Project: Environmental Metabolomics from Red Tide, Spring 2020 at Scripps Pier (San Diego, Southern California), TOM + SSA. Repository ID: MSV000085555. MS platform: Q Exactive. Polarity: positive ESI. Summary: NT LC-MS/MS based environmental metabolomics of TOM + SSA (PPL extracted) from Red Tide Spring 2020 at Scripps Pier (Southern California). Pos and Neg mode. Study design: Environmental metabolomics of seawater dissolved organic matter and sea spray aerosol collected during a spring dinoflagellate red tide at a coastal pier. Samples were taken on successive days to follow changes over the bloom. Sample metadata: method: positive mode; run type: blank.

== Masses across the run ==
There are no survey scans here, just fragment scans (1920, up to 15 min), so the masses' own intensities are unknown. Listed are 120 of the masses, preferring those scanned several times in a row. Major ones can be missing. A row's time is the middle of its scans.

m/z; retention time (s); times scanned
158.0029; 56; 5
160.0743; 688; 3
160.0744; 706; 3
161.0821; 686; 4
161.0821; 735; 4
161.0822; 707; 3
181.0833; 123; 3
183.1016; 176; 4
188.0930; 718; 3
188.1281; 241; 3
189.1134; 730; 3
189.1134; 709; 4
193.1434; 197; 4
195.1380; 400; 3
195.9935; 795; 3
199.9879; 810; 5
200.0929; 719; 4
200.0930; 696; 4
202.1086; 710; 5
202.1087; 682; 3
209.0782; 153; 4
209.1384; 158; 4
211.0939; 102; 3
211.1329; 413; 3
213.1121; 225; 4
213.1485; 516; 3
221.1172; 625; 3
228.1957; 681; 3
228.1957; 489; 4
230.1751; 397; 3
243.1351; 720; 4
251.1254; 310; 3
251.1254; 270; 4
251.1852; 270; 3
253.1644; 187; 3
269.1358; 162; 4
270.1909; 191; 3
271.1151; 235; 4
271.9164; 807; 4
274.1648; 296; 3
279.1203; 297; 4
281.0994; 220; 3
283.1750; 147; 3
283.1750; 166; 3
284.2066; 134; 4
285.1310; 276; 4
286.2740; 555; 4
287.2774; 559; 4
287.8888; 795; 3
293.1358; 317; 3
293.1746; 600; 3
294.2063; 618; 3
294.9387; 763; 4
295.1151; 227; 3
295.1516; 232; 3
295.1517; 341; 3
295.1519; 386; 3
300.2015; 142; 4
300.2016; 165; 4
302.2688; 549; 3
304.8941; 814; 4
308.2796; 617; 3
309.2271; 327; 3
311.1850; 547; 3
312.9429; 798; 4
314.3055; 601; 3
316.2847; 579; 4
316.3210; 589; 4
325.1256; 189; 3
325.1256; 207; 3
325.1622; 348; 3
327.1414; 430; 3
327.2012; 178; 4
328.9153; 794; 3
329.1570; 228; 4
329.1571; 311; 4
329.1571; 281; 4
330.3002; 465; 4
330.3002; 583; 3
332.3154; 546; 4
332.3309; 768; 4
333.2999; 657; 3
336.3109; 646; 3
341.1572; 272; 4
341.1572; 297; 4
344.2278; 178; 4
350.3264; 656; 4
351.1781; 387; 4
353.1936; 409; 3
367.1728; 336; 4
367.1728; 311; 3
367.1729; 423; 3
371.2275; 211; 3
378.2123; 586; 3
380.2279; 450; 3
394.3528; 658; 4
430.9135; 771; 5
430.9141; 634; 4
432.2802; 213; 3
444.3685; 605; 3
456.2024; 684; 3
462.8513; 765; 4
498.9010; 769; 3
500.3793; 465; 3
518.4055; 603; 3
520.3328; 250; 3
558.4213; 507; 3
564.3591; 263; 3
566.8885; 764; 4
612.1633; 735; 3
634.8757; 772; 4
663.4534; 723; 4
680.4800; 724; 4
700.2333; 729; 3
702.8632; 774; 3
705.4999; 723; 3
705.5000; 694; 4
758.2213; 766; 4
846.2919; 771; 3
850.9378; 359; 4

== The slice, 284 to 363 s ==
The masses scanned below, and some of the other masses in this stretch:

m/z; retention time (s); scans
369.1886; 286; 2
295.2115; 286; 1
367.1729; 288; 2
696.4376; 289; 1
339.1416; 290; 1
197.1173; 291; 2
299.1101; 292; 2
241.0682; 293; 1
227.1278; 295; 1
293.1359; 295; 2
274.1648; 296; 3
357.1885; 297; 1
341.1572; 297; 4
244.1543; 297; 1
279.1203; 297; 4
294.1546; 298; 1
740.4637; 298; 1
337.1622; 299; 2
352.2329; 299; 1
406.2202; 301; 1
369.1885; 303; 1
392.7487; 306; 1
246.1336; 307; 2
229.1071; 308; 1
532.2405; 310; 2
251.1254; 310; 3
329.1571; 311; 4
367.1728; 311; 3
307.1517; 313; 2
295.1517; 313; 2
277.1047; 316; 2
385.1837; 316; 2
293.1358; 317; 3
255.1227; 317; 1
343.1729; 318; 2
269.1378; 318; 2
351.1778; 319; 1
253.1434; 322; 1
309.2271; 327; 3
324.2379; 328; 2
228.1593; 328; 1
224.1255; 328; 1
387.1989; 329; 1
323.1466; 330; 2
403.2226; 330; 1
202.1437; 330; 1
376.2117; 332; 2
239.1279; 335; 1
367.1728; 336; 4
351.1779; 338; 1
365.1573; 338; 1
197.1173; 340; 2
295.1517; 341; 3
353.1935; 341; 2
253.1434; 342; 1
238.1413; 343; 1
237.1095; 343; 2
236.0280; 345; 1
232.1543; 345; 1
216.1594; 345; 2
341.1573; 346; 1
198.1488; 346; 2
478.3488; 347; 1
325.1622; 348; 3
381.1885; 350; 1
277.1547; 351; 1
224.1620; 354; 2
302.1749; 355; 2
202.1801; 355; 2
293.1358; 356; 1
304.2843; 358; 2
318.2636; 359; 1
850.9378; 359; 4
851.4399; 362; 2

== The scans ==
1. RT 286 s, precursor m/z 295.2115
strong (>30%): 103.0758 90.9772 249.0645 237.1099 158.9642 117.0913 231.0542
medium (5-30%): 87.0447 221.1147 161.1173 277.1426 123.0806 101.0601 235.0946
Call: Ion C14H31O6+, likely [M+H]+ of C14H30O6; structure open.

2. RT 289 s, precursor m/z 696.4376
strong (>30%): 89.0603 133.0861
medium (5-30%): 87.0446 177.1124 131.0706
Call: Likely HO-PEG15-OH, OCCOCCOCCOCCOCCOCCOCCOCCOCCOCCOCCOCCOCCOCCOCCO (C30H62O16, [M+NH4]+). Confidence 0.89. Likely class: Organooxygen compounds.
Peak assignments: 87.0446 C4H7O2+; 89.0603 C4H9O2+ (*CCOCCO); 131.0706 C6H11O3+; 133.0861 C6H13O3+ (*CCOCCOCCO); 177.1124 C8H17O4+ (*CCOCCOCCOCCO)
Chance of each structure for C30H62O16 [M+NH4]+: 0.89 HO-PEG15-OH, OCCOCCOCCOCCOCCOCCOCCOCCOCCOCCOCCOCCOCCOCCOCCO; 0.11 other

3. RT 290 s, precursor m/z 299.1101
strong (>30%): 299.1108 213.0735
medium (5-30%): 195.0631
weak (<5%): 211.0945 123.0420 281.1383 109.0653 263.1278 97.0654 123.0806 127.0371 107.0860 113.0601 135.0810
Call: Tentative composition C12H20NaO7+. Confidence 0.84.
Peak assignments: 97.0654 C6H9O+; 107.0860 C8H11+; 109.0653 C7H9O+; 113.0601 C6H9O2+; 123.0420 C5H8NaO2+; 123.0806 C8H11O+; 127.0371 C4H8NaO3+; 135.0810 C9H11O+; 195.0631 C8H12NaO4+; 211.0945 C9H16NaO4+ loss of C3H4O3; 213.0735 C8H14NaO5+ loss of C4H6O2; 299.1108 C12H20NaO7+ (precursor)

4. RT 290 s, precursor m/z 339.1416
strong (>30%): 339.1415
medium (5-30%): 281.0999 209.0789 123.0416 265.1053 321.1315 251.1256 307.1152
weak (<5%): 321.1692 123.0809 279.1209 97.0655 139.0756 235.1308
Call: Tentative composition C15H24NaO7+. Confidence 0.81.
Peak assignments: 97.0655 C6H9O+; 123.0416 C5H8NaO2+; 123.0809 C8H11O+; 139.0756 C8H11O2+; 209.0789 C9H14NaO4+; 235.1308 C12H20NaO3+; 251.1256 C12H20NaO4+ loss of C3H4O3; 265.1053 C12H18NaO5+ loss of C3H6O2; 279.1209 C13H20NaO5+ loss of C2H4O2; 281.0999 C12H18NaO6+ loss of C3H6O; 307.1152 C14H20NaO6+ loss of CH4O; 321.1315 C15H22NaO6+ loss of H2O; 339.1415 C15H24NaO7+ (precursor)

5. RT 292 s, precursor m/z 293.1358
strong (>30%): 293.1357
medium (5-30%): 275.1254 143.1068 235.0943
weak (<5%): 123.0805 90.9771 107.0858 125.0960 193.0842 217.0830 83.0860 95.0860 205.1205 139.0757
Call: Tentative composition C14H22NaO5+. Confidence 0.84.
Peak assignments: 83.0860 C6H11+; 95.0860 C7H11+; 107.0858 C8H11+; 123.0805 C8H11O+; 125.0960 C8H13O+; 139.0757 C8H11O2+; 143.1068 C8H15O2+; 193.0842 C9H14NaO3+; 205.1205 C11H18NaO2+ loss of C3H4O3; 235.0943 C11H16NaO4+ loss of C3H6O; 275.1254 C14H20NaO4+ loss of H2O; 293.1357 C14H22NaO5+ (precursor)

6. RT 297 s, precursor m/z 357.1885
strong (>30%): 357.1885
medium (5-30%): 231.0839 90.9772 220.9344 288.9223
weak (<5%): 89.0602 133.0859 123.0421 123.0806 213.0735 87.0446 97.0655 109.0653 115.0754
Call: Tentative composition C16H30NaO7+. This ion alone may not settle the call.

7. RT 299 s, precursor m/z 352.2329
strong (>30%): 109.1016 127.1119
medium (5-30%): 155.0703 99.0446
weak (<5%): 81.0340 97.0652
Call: Tentative composition C16H34NO7+. Confidence 0.82.
Peak assignments: 99.0446 C5H7O2+; 109.1016 C8H13+; 127.1119 C8H15O+; 155.0703 C8H11O3+

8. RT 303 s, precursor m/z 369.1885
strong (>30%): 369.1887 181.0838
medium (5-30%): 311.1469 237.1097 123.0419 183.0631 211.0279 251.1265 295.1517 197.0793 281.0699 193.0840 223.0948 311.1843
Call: Tentative composition C17H30NaO7+. Confidence 0.69.
Peak assignments: 123.0419 C5H8NaO2+; 181.0838 C8H14NaO3+; 183.0631 C7H12NaO4+; 193.0840 C9H14NaO3+; 197.0793 C8H14NaO4+; 223.0948 C10H16NaO4+; 237.1097 C11H18NaO4+; 251.1265 C12H20NaO4+; 295.1517 C14H24NaO5+ loss of C3H6O2; 311.1469 C14H24NaO6+ loss of C3H6O; 311.1843 C15H28NaO5+ loss of C2H2O2; 369.1887 C17H30NaO7+ (precursor)

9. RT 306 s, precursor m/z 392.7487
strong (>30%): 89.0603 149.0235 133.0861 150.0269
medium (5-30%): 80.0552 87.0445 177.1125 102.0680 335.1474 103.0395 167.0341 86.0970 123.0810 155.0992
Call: Low-mass fragments fit 133.0861 C6H13O3+, 123.0810 C8H11O+, 103.0395 C4H7O3+, 89.0603 C4H9O2+, 87.0445 C4H7O2+, 86.0970 C5H12N+.

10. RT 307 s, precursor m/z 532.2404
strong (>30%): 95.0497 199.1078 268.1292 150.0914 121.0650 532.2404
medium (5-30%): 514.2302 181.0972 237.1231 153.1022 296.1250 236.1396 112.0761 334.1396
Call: Ion C25H34N5O8+, likely [M+H]+ of C25H33N5O8; structure open. Confidence 0.79.
Peak assignments: 95.0497 C6H7O+; 112.0761 C6H10NO+; 121.0650 C8H9O+; 150.0914 C9H12NO+; 153.1022 C8H13N2O+; 181.0972 C9H13N2O2+; 199.1078 C9H15N2O3+; 236.1396 C12H18N3O2+; 237.1231 C10H15N5O2+•; 268.1292 C12H18N3O4+; 296.1250 C13H18N3O5+; 334.1396 C16H20N3O5+; 514.2302 C25H32N5O7+ loss of H2O; 532.2404 C25H34N5O8+ (precursor)

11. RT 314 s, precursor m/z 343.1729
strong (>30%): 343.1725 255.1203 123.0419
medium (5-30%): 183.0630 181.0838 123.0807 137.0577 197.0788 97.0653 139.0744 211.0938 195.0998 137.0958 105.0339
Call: Tentative composition C15H28NaO7+. Confidence 0.59.
Peak assignments: 97.0653 C6H9O+; 105.0339 C7H5O+; 123.0419 C5H8NaO2+; 123.0807 C8H11O+; 137.0577 C6H10NaO2+; 137.0958 C9H13O+; 139.0744 C6H12NaO2+; 181.0838 C8H14NaO3+; 183.0630 C7H12NaO4+; 195.0998 C9H16NaO3+; 197.0788 C8H14NaO4+; 255.1203 C11H20NaO5+ loss of C4H8O2; 343.1725 C15H28NaO7+ (precursor)

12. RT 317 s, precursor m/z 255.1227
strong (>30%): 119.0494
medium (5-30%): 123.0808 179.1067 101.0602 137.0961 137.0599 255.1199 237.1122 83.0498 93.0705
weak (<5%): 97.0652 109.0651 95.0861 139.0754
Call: The ion is C13H19O5+. Confidence 0.99.
Peak assignments: 83.0498 C5H7O+; 93.0705 C7H9+; 95.0861 C7H11+; 97.0652 C6H9O+; 101.0602 C5H9O2+; 109.0651 C7H9O+; 119.0494 C8H7O+; 123.0808 C8H11O+; 137.0599 C8H9O2+; 137.0961 C9H13O+; 139.0754 C8H11O2+; 179.1067 C11H15O2+ loss of C2H4O3; 237.1122 C13H17O4+ loss of H2O

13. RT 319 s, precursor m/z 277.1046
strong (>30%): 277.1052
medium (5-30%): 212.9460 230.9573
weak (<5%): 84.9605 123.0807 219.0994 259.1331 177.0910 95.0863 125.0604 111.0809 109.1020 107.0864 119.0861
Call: The ion is C13H18NaO5+. This ion alone may not settle the call.

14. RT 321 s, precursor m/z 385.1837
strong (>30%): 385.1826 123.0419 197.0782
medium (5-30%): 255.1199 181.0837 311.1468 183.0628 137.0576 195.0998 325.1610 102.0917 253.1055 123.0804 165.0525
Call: Ion C17H30NaO8+, likely [M+Na]+ of C17H30O8; structure open. Confidence 0.74.
Peak assignments: 123.0419 C5H8NaO2+; 123.0804 C8H11O+; 137.0576 C6H10NaO2+; 165.0525 C7H10NaO3+; 181.0837 C8H14NaO3+; 183.0628 C7H12NaO4+; 195.0998 C9H16NaO3+; 197.0782 C8H14NaO4+; 253.1055 C11H18NaO5+; 311.1468 C14H24NaO6+ loss of C3H6O2; 385.1826 C17H30NaO8+ (precursor)

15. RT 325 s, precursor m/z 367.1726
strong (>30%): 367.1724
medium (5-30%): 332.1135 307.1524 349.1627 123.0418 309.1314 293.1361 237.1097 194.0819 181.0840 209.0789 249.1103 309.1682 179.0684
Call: Ion C17H28NaO7+, likely [M+Na]+ of C17H28O7; structure open. Confidence 0.84.
Peak assignments: 123.0418 C5H8NaO2+; 179.0684 C8H12NaO3+; 181.0840 C8H14NaO3+; 209.0789 C9H14NaO4+; 237.1097 C11H18NaO4+; 249.1103 C12H18NaO4+; 293.1361 C14H22NaO5+ loss of C3H6O2; 307.1524 C15H24NaO5+ loss of C2H4O2; 309.1314 C14H22NaO6+ loss of C3H6O; 309.1682 C15H26NaO5+ loss of C2H2O2; 349.1627 C17H26NaO6+ loss of H2O; 367.1724 C17H28NaO7+ (precursor)

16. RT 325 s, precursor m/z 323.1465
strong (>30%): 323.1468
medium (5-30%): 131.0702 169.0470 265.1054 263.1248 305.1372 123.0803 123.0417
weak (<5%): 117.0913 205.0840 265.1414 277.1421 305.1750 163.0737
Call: Ion C15H24NaO6+, likely [M+Na]+ of C15H24O6; structure open. Confidence 0.82.
Peak assignments: 117.0913 C6H13O2+; 123.0417 C5H8NaO2+; 123.0803 C8H11O+; 131.0702 C6H11O3+; 163.0737 C8H12NaO2+; 169.0470 C6H10NaO4+; 205.0840 C10H14NaO3+; 265.1054 C12H18NaO5+ loss of C3H6O; 265.1414 C13H22NaO4+ loss of C2H2O2; 277.1421 C14H22NaO4+ loss of CH2O2; 305.1372 C15H22NaO5+ loss of H2O; 323.1468 C15H24NaO6+ (precursor)

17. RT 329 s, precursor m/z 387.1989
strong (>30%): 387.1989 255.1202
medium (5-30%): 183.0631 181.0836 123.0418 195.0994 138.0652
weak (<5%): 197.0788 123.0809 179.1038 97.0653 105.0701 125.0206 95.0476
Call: Ion C17H32NaO8+, likely [M+Na]+ of C17H32O8; structure open. Confidence 0.77.
Peak assignments: 97.0653 C6H9O+; 123.0418 C5H8NaO2+; 123.0809 C8H11O+; 181.0836 C8H14NaO3+; 183.0631 C7H12NaO4+; 195.0994 C9H16NaO3+; 197.0788 C8H14NaO4+; 255.1202 C11H20NaO5+; 387.1989 C17H32NaO8+ (precursor)

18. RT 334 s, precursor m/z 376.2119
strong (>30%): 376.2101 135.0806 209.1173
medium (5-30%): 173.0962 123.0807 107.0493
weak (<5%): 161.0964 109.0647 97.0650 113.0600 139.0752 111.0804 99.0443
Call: [M+NH4]+ of C21H26O5. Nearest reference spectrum Bisphenol A (2,3-dihydroxypropyl) glycidyl ether, CC(C)(c1ccc(OCC(O)CO)cc1)c1ccc(OCC2CO2)cc1; the fit is partial, so an isomer is as likely.
Peak assignments: 107.0493 C7H7O+; 135.0806 C9H11O+; 161.0964 C11H13O+; 173.0962 C12H13O+; 209.1173 C12H17O3+; 376.2101 C21H30NO5+ (precursor)

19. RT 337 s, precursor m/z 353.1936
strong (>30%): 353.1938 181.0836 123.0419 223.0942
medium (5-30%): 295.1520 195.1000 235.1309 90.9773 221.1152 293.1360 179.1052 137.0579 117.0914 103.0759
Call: Ion C17H30NaO6+, likely [M+Na]+ of C17H30O6; structure open. Confidence 0.83.
Peak assignments: 103.0759 C5H11O2+; 117.0914 C6H13O2+; 123.0419 C5H8NaO2+; 137.0579 C6H10NaO2+; 179.1052 C9H16NaO2+; 181.0836 C8H14NaO3+; 195.1000 C9H16NaO3+; 221.1152 C11H18NaO3+; 223.0942 C10H16NaO4+; 235.1309 C12H20NaO3+; 293.1360 C14H22NaO5+ loss of C3H8O; 295.1520 C14H24NaO5+ loss of C3H6O; 353.1938 C17H30NaO6+ (precursor)

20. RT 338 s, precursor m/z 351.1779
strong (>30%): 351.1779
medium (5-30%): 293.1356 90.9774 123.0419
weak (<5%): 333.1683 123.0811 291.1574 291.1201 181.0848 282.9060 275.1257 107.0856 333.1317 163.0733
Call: Ion C17H28NaO6+, likely [M+Na]+ of C17H28O6; structure open.

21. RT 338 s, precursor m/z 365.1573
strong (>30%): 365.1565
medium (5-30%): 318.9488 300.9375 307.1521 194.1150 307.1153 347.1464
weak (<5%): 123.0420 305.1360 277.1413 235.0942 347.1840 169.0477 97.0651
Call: Tentative composition C17H26NaO7+. Confidence 0.63.
Peak assignments: 97.0651 C6H9O+; 123.0420 C5H8NaO2+; 169.0477 C6H10NaO4+; 235.0942 C11H16NaO4+; 277.1413 C14H22NaO4+ loss of C3H4O3; 305.1360 C15H22NaO5+ loss of C2H4O2; 307.1153 C14H20NaO6+ loss of C3H6O; 307.1521 C15H24NaO5+ loss of C2H2O2; 365.1565 C17H26NaO7+ (precursor)

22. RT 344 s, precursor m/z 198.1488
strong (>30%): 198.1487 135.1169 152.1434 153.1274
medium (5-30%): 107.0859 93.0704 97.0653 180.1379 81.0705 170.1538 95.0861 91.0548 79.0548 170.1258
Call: The ion is C11H20NO2+. Confidence 1.00.
Peak assignments: 79.0548 C6H7+; 81.0705 C6H9+; 91.0548 C7H7+; 93.0704 C7H9+; 95.0861 C7H11+; 97.0653 C6H9O+; 107.0859 C8H11+ loss of C3H9NO2; 135.1169 C10H15+ loss of CH5NO2; 152.1434 C10H18N+ loss of CH2O2; 153.1274 C10H17O+ loss of CH3NO; 170.1538 C10H20NO+ loss of CO; 198.1487 C11H20NO2+ (precursor)

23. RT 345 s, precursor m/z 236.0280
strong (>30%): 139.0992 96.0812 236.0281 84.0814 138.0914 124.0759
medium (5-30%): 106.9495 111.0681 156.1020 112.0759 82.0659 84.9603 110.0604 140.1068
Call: Ion C8H15BrNO2+, likely [M+H]+ of C8H14BrNO2; structure open. Confidence 0.83.
Peak assignments: 82.0659 C5H8N+; 84.0814 C5H10N+; 96.0812 C6H10N+; 106.9495 C2H4Br+; 110.0604 C6H8NO+; 112.0759 C6H10NO+; 124.0759 C7H10NO+; 138.0914 C8H12NO+; 140.1068 C8H14NO+ loss of HBrO; 156.1020 C8H14NO2+ loss of HBr; 236.0281 C8H15BrNO2+ (precursor)

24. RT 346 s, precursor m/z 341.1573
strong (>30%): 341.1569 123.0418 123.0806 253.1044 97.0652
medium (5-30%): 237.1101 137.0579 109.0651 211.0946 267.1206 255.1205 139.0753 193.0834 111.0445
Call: Tentative composition C15H26NaO7+. This ion alone may not settle the call. Confidence 0.81.
Peak assignments: 97.0652 C6H9O+; 109.0651 C7H9O+; 111.0445 C6H7O2+; 123.0418 C5H8NaO2+; 123.0806 C8H11O+; 137.0579 C6H10NaO2+; 139.0753 C8H11O2+; 193.0834 C9H14NaO3+; 211.0946 C9H16NaO4+; 237.1101 C11H18NaO4+; 255.1205 C11H20NaO5+ loss of C4H6O2; 267.1206 C12H20NaO5+ loss of C3H6O2; 341.1569 C15H26NaO7+ (precursor)

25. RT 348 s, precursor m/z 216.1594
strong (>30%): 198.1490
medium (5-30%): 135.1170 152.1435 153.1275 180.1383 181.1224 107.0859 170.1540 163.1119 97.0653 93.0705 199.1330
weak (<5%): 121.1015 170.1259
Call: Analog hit: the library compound | CCCC(C)CC(CN)CC(=O)O | [M+H]+ | delta +27.9949 | +CO. Likely C11H21NO3, observed as [M+H]+. The link is tentative.
Peak assignments: 93.0705 C7H9+; 97.0653 C6H9O+; 107.0859 C8H11+; 135.1170 C10H15+; 152.1435 C10H18N+ loss of CH2O2 + H2O; 153.1275 C10H17O+ loss of CH5NO2; 163.1119 C11H15O+ loss of 2 H2O + NH3; 170.1540 C10H20NO+ loss of CH2O2; 180.1383 C11H18NO+ loss of 2 H2O; 181.1224 C11H17O2+ loss of H2O + NH3; 198.1490 C11H20NO2+ loss of H2O; 199.1330 C11H19O3+ loss of NH3

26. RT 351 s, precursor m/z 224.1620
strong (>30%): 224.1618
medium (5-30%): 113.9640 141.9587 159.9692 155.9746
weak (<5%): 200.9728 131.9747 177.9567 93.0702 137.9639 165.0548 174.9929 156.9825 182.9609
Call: The ion is C11H23NNaO2+. This ion alone may not settle the call.

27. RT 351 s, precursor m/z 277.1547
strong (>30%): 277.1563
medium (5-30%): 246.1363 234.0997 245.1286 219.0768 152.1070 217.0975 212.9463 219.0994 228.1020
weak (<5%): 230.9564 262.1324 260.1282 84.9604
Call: Tentative composition C15H21N2O3+. Confidence 0.80.
Peak assignments: 152.1070 C9H14NO+; 217.0975 C12H13N2O2+ loss of C3H8O; 219.0768 C11H11N2O3+ loss of C4H10; 228.1020 C14H14NO2+; 234.0997 C12H14N2O3+•; 245.1286 C14H17N2O2+ loss of CH4O; 246.1363 C14H18N2O2+•; 260.1282 C15H18NO3+ loss of NH3; 262.1324 C14H18N2O3+•; 277.1563 C15H21N2O3+ (precursor)

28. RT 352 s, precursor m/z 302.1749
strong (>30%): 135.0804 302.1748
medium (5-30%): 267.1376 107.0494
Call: The ion is C18H24NO3+. Confidence 1.00. Likely class: Benzene and substituted derivatives.
Peak assignments: 107.0494 C7H7O+; 135.0804 C9H11O+; 302.1748 C18H24NO3+ (precursor)

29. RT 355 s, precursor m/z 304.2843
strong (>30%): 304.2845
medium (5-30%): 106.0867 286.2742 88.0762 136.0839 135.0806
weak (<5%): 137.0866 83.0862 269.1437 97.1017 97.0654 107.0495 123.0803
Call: The ion is C17H38NO3+. Confidence 0.99.
Peak assignments: 83.0862 C6H11+; 88.0762 C4H10NO+; 97.0654 C6H9O+; 97.1017 C7H13+; 106.0867 C4H12NO2+; 286.2742 C17H36NO2+ loss of H2O; 304.2845 C17H38NO3+ (precursor)

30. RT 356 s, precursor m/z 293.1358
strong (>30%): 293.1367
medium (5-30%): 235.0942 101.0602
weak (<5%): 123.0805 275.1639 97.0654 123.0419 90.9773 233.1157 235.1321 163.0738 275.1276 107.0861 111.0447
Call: Ion C14H22NaO5+, likely [M+Na]+ of C14H22O5; structure open. Confidence 0.91.
Peak assignments: 97.0654 C6H9O+; 101.0602 C5H9O2+; 107.0861 C8H11+; 111.0447 C6H7O2+; 123.0419 C5H8NaO2+; 123.0805 C8H11O+; 163.0738 C8H12NaO2+; 233.1157 C12H18NaO3+ loss of C2H4O2; 235.0942 C11H16NaO4+ loss of C3H6O; 235.1321 C12H20NaO3+ loss of C2H2O2; 293.1367 C14H22NaO5+ (precursor)

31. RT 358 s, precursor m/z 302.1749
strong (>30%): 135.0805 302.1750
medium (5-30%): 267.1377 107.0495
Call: The ion is C18H24NO3+. Confidence 1.00. Likely class: Benzene and substituted derivatives.
Peak assignments: 107.0495 C7H7O+; 135.0805 C9H11O+; 302.1750 C18H24NO3+ (precursor)

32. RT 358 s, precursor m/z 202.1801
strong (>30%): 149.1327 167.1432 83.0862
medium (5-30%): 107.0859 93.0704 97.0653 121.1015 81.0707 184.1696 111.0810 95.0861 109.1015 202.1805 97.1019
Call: The ion is C11H24NO2+. Confidence 1.00.
Peak assignments: 81.0707 C6H9+; 83.0862 C6H11+; 93.0704 C7H9+; 95.0861 C7H11+; 97.0653 C6H9O+; 97.1019 C7H13+; 107.0859 C8H11+; 109.1015 C8H13+; 111.0810 C7H11O+; 121.1015 C9H13+; 149.1327 C11H17+ loss of 2 H2O + NH3; 167.1432 C11H19O+ loss of H2O + NH3; 184.1696 C11H22NO+ loss of H2O; 202.1805 C11H24NO2+ (precursor)

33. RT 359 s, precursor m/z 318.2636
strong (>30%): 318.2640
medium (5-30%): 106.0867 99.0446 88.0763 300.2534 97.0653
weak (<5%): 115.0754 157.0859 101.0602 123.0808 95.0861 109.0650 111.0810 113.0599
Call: Ion C17H36NO4+, likely [M+H]+ of C17H35NO4; structure open. Confidence 0.85.
Peak assignments: 88.0763 C4H10NO+; 95.0861 C7H11+; 97.0653 C6H9O+; 99.0446 C5H7O2+; 101.0602 C5H9O2+; 106.0867 C4H12NO2+; 109.0650 C7H9O+; 111.0810 C7H11O+; 113.0599 C6H9O2+; 115.0754 C6H11O2+; 123.0808 C8H11O+; 157.0859 C8H13O3+; 300.2534 C17H34NO3+ loss of H2O; 318.2640 C17H36NO4+ (precursor)

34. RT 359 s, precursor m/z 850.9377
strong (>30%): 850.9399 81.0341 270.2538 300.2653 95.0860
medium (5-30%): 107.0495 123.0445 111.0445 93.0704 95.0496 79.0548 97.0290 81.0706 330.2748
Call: Low-mass fragments fit 123.0445 C7H7O2+, 111.0445 C6H7O2+, 107.0495 C7H7O+, 97.0290 C5H5O2+, 95.0860 C7H11+, 95.0496 C6H7O+, 93.0704 C7H9+, 81.0706 C6H9+, 81.0341 C5H5O+, 79.0548 C6H7+.

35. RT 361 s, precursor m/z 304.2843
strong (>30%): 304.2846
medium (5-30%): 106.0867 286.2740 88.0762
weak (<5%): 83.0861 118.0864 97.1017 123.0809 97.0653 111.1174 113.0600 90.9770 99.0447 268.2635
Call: Ion C17H38NO3+, likely [M+H]+ of C17H37NO3; structure open. Confidence 0.93. Likely class: Organonitrogen compounds.
Peak assignments: 83.0861 C6H11+; 88.0762 C4H10NO+; 97.0653 C6H9O+; 97.1017 C7H13+; 106.0867 C4H12NO2+; 111.1174 C8H15+; 113.0600 C6H9O2+; 118.0864 C5H12NO2+; 123.0809 C8H11O+; 286.2740 C17H36NO2+ loss of H2O; 304.2846 C17H38NO3+ (precursor)
Chance of each structure for C17H37NO3 [M+H]+: 0.14 CCCCCCCCCCCC(O)CN(CCO)CCO (in silico); 0.03 CCCCCCCCCC(O)CCCN(CCO)CCO (in silico); 0.83 other

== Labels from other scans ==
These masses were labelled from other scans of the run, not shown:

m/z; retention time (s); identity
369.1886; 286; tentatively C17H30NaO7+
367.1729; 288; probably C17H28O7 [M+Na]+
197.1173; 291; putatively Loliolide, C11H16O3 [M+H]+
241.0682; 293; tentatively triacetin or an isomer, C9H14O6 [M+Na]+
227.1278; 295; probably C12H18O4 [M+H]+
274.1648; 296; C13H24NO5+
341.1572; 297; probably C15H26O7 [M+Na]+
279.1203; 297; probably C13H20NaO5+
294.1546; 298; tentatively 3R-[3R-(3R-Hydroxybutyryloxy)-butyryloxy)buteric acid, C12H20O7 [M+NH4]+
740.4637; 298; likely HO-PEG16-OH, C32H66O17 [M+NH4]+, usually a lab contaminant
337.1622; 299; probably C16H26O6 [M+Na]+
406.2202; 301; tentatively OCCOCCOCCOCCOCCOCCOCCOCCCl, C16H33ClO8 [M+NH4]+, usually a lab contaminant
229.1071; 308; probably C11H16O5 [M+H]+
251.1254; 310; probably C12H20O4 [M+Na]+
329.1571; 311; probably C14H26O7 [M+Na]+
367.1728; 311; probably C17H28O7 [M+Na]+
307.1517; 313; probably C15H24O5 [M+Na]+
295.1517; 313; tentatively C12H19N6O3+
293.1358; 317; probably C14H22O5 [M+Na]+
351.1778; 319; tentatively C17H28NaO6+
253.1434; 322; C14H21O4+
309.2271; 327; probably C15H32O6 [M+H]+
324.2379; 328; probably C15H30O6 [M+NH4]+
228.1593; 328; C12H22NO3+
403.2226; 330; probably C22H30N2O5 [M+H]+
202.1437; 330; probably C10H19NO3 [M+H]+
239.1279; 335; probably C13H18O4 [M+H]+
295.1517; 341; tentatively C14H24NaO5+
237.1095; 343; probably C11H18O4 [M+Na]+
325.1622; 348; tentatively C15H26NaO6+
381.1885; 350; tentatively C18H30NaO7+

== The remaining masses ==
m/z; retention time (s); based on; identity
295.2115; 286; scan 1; probably C14H30O6 [M+H]+
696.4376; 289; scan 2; likely HO-PEG15-OH, C30H62O16 [M+NH4]+, usually a lab contaminant
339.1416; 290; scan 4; tentatively C15H24NaO7+
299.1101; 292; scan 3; tentatively C12H20NaO7+
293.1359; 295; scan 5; tentatively C14H22NaO5+
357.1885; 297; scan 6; tentatively C16H30NaO7+
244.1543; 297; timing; probably [M+NH4]+ of the molecule that gives 227.1278 (C12H18O4)
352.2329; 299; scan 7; tentatively C16H34NO7+
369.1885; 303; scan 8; tentatively C17H30NaO7+
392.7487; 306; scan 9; not assigned
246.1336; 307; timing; probably [M+NH4]+ of the molecule that gives 229.1071 (C11H16O5)
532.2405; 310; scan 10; probably C25H33N5O8 [M+H]+
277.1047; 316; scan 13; probably C13H18NaO5+
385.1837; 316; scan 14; probably C17H30O8 [M+Na]+
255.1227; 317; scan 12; C13H19O5+
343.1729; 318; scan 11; tentatively C15H28NaO7+
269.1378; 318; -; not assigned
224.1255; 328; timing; probably [M+Na]+ of the molecule that gives 202.1437 (C10H19NO3)
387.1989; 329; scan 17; probably C17H32O8 [M+Na]+
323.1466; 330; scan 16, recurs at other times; probably C15H24O6 [M+Na]+ (perhaps background, or a peak's tail)
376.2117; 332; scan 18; tentatively Bisphenol A (2,3-dihydroxypropyl) glycidyl ether or an isomer, C21H26O5 [M+NH4]+, usually a lab contaminant
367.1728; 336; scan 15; probably C17H28O7 [M+Na]+
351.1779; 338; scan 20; probably C17H28O6 [M+Na]+
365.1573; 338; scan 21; tentatively C17H26NaO7+
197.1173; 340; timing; probably [M+H-H2O]+ of the molecule that gives 237.1095 (C11H18O4)
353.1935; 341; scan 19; probably C17H30O6 [M+Na]+
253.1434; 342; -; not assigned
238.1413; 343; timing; probably [M+Na]+ of the molecule that gives 216.1594 (C11H21NO3)
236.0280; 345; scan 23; probably C8H14BrNO2 [M+H]+
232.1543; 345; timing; probably [M+NH4]+ of the molecule that gives 237.1095 (C11H18O4)
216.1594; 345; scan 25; probably C11H21NO3 [M+H]+
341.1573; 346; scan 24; tentatively C15H26NaO7+
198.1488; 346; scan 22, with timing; probably [M+H-H2O]+ of the molecule that gives 216.1594 (C11H21NO3)
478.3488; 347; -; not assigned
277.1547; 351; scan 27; tentatively C15H21N2O3+
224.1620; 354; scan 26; probably C11H23NNaO2+
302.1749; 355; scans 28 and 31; C18H24NO3+
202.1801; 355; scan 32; C11H24NO2+
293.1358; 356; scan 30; probably C14H22O5 [M+Na]+
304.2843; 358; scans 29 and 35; probably C17H37NO3 [M+H]+
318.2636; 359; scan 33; probably C17H35NO4 [M+H]+
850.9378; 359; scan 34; not assigned
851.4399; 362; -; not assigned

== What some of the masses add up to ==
- At 295 s, 2 masses probably come from one molecule, C12H18O4: 227.1278 [M+H]+ and 244.1543 [M+NH4]+.
- At 308 s, 2 masses probably come from one molecule, C11H16O5: 229.1071 [M+H]+ and 246.1336 [M+NH4]+.
- At 330 s, 2 masses probably come from one molecule, C10H19NO3: 202.1437 [M+H]+ and 224.1255 [M+Na]+.
- At 343 s, 3 masses probably come from one molecule, C11H18O4: 237.1095 [M+Na]+, 232.1543 [M+NH4]+ and 197.1173 [M+H-H2O]+.
- At 345 s, 3 masses probably come from one molecule, C11H21NO3: 216.1594 [M+H]+, 238.1413 [M+Na]+ and 198.1488 [M+H-H2O]+.